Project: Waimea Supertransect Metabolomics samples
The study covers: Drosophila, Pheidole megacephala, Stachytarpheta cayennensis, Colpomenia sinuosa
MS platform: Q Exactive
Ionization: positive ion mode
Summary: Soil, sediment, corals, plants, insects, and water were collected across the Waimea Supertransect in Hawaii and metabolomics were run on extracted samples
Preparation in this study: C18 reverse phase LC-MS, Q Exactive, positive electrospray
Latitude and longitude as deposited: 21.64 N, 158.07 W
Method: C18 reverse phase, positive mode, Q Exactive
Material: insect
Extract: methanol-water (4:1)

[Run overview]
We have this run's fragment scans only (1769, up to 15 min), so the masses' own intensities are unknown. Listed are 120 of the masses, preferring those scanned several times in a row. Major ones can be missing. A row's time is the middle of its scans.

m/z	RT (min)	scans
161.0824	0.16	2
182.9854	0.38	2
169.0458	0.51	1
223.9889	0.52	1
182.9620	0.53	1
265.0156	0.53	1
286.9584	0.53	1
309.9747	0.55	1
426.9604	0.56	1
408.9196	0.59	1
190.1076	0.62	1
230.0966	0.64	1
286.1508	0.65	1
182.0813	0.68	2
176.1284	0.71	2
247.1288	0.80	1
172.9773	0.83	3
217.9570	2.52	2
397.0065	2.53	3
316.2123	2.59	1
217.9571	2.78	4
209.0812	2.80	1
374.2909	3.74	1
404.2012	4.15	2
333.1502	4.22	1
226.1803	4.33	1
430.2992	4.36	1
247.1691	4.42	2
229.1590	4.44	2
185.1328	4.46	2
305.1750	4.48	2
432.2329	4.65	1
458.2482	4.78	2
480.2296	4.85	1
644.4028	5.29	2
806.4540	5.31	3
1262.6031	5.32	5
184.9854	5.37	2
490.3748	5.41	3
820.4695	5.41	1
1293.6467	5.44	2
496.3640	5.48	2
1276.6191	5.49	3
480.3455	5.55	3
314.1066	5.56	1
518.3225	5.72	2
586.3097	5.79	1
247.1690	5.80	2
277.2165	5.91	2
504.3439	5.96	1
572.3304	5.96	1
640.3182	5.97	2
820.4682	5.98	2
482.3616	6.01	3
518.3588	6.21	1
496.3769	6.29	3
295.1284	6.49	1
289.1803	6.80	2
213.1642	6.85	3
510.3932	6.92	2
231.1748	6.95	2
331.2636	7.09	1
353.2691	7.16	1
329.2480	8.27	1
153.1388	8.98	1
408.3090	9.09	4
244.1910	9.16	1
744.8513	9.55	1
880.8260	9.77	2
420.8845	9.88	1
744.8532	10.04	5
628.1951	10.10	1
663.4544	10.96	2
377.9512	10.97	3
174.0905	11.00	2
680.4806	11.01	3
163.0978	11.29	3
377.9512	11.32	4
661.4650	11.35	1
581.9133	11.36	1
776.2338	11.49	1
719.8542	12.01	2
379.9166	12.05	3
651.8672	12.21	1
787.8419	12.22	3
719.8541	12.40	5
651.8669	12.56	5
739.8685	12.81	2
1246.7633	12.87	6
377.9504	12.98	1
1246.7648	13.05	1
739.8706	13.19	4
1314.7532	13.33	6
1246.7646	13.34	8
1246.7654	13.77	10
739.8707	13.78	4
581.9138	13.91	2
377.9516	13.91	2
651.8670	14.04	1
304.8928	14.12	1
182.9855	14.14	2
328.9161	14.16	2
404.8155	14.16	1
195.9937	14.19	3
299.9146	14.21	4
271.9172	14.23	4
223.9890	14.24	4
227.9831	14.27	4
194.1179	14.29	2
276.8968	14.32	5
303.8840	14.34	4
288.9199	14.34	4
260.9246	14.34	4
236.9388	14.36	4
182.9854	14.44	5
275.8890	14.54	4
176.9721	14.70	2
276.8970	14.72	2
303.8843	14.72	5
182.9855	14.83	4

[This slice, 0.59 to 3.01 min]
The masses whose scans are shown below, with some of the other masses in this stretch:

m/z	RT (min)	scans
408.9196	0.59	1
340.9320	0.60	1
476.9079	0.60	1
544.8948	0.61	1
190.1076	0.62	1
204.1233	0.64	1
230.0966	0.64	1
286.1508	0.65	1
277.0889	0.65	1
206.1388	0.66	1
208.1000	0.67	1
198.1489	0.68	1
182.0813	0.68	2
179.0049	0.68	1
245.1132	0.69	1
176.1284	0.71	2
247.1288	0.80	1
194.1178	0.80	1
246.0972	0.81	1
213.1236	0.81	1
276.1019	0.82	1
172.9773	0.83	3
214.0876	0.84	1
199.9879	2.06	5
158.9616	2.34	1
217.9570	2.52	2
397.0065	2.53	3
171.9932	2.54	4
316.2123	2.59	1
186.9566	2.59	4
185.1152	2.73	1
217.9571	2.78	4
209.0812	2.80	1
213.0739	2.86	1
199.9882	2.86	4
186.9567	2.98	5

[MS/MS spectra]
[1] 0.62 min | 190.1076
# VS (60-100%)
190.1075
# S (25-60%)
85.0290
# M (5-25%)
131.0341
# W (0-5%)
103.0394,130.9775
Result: Composition C8H16NO4+; not identified further. Estimated probability 0.99.
Peaks: 85.0290 = C4H5O2+ | 103.0394 = C4H7O3+ | 131.0341 = C5H7O4+ | 190.1075 = C8H16NO4+ precursor

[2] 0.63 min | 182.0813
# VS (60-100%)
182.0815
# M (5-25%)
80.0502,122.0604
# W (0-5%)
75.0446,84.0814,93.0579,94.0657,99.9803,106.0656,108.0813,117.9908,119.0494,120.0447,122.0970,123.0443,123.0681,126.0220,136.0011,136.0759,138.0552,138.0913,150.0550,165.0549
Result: Composition C9H12NO3+; not identified further. Estimated probability 0.99.
Peaks: 75.0446 = C3H7O2+ | 80.0502 = C5H6N+ | 84.0814 = C5H10N+ | 93.0579 = C6H7N+• | 94.0657 = C6H8N+ | 106.0656 = C7H8N+ | 108.0813 = C7H10N+ | 119.0494 = C8H7O+ | 120.0447 = C7H6NO+ | 122.0604 = C7H8NO+ | 123.0443 = C7H7O2+ | 123.0681 = C7H9NO+• | 136.0759 = C8H10NO+ | 138.0552 = C7H8NO2+ | 138.0913 = C8H12NO+ | 150.0550 = C8H8NO2+ | 165.0549 = C9H9O3+ | 182.0815 = C9H12NO3+ precursor

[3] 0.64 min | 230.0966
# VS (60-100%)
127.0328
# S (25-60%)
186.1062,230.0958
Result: C9H15N3O2S, seen as [M+H]+. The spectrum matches Ergothioneine, C[N+](C)(C)C(Cc1c[nH]c(=S)[nH]1)C(=O)[O-] (MSI level 2).
Peaks: 127.0328 = C5H7N2S+ | 186.1062 = C8H16N3S+ | 230.0958 = C9H16N3O2S+ precursor

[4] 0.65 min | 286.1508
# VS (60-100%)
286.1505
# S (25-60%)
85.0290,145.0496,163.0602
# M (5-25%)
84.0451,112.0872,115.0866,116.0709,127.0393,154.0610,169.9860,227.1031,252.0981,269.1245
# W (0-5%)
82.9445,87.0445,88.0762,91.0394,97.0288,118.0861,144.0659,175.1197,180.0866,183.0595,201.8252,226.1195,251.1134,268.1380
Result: Mass differences fit NH3 to 269.1245.

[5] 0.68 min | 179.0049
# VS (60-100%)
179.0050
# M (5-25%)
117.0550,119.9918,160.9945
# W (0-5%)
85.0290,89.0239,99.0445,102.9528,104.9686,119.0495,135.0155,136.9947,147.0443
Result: Formula C5H11AsO2, ion [M+H]+. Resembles Arsenobetaine (C[As+](C)(C)CC(=O)[O-]) but not peak for peak; possibly an isomer.

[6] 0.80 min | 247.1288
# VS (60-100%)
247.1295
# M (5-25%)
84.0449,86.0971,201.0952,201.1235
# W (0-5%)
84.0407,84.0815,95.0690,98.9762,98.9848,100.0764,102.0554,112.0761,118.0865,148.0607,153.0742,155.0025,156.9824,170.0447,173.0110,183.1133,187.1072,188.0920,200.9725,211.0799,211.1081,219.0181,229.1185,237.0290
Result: Ion C10H19N2O5+, likely [M+H]+ of C10H18N2O5; structure open. Estimated probability 0.78. Class: Carboxylic acids and derivatives.
Peaks: 84.0449 = C4H6NO+ | 84.0815 = C5H10N+ | 86.0971 = C5H12N+ | 100.0764 = C5H10NO+ | 102.0554 = C4H8NO2+ | 112.0761 = C6H10NO+ | 118.0865 = C5H12NO2+ | 148.0607 = C5H10NO4+ | 170.0447 = C7H8NO4+ | 183.1133 = C9H15N2O2+ | 188.0920 = C8H14NO4+ | 201.1235 = C9H17N2O3+ | 211.1081 = C10H15N2O3+ | 229.1185 = C10H17N2O4+ | 247.1295 = C10H19N2O5+ precursor
Ranked candidates for C10H18N2O5 [M+H]+: Leu-Asp, CC(C)CC(N)C(=O)NC(CC(=O)O)C(=O)O, p=0.08 | Ile-Asp, CCC(C)C(N)C(=O)NC(CC(=O)O)C(=O)O, p=0.07 | none of these, p=0.85

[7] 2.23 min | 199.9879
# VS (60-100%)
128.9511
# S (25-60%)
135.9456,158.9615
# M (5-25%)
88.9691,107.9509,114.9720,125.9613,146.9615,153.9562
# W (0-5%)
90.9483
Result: Reads as inorganic or metal-containing ion. Estimated probability 0.80.

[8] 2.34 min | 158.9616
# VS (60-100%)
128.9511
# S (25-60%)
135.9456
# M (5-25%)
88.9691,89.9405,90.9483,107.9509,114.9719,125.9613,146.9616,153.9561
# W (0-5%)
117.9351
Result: Reads as salt cluster ion. Estimated probability 0.80.

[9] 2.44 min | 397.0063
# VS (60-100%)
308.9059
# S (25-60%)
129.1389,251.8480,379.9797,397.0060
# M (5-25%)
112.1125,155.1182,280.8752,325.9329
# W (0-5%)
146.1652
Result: Mass differences fit NH3 to 379.9797.

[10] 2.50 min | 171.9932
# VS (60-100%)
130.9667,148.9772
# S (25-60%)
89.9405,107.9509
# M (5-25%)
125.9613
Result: Reads as inorganic or metal-containing ion. Estimated probability 0.80.

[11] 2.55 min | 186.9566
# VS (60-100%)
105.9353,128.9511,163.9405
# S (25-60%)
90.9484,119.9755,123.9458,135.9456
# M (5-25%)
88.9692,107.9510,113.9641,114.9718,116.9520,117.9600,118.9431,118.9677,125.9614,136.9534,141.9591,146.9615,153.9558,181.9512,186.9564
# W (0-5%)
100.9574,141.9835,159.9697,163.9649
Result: Reads as inorganic or metal-containing ion. Estimated probability 0.80.

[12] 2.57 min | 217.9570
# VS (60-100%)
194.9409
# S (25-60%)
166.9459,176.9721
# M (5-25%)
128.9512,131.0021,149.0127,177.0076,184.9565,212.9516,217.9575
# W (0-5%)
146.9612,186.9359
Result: Reads as inorganic or metal-containing ion. Estimated probability 0.80.

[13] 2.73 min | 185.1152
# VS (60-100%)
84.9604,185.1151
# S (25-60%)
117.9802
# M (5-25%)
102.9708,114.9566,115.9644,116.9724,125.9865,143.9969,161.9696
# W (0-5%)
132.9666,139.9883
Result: Reads as inorganic or metal-containing ion. Estimated probability 0.80.

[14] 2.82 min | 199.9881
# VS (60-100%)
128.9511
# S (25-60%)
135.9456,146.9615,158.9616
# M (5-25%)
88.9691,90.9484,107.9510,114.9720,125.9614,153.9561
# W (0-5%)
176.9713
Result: Reads as inorganic or metal-containing ion. Estimated probability 0.80.

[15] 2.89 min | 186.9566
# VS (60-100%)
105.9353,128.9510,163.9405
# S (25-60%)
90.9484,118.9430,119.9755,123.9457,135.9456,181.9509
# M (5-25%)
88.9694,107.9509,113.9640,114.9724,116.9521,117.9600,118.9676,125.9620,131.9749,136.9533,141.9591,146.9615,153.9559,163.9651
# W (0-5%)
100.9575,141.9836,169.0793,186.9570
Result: Reads as inorganic or metal-containing ion. Estimated probability 0.80.

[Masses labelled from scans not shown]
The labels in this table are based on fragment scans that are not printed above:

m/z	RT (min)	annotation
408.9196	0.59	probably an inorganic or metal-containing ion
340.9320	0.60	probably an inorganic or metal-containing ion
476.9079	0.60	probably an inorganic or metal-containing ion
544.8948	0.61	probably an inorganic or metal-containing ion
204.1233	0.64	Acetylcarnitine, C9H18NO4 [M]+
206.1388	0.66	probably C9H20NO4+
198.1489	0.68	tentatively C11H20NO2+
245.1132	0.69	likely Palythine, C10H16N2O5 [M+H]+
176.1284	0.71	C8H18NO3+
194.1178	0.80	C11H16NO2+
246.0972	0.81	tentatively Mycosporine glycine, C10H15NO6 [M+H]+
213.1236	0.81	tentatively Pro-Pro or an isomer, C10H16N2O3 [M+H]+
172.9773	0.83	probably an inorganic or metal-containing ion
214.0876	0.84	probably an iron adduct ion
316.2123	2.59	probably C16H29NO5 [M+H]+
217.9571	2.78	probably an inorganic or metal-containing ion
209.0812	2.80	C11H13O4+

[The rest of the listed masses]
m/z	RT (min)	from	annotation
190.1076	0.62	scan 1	C8H16NO4+
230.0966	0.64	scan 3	putatively Ergothioneine, C9H15N3O2S [M+H]+
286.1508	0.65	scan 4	unassigned
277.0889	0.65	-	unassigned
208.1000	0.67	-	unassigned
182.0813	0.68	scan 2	C9H12NO3+
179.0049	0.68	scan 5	tentatively Arsenobetaine or an isomer, C5H11AsO2 [M+H]+
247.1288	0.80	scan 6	probably C10H18N2O5 [M+H]+
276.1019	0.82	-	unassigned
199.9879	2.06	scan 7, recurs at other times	probably an inorganic or metal-containing ion (perhaps background, or a peak's tail)
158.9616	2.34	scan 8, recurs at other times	probably a salt cluster ion (perhaps background, or a peak's tail)
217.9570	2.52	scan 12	probably an inorganic or metal-containing ion
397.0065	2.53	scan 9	unassigned
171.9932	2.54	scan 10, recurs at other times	probably an inorganic or metal-containing ion (perhaps background, or a peak's tail)
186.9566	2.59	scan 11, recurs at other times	probably an inorganic or metal-containing ion (perhaps background, or a peak's tail)
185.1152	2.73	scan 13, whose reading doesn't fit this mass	unassigned
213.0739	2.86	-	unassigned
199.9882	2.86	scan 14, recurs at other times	probably an inorganic or metal-containing ion (perhaps background, or a peak's tail)
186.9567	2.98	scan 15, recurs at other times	probably an inorganic or metal-containing ion (perhaps background, or a peak's tail)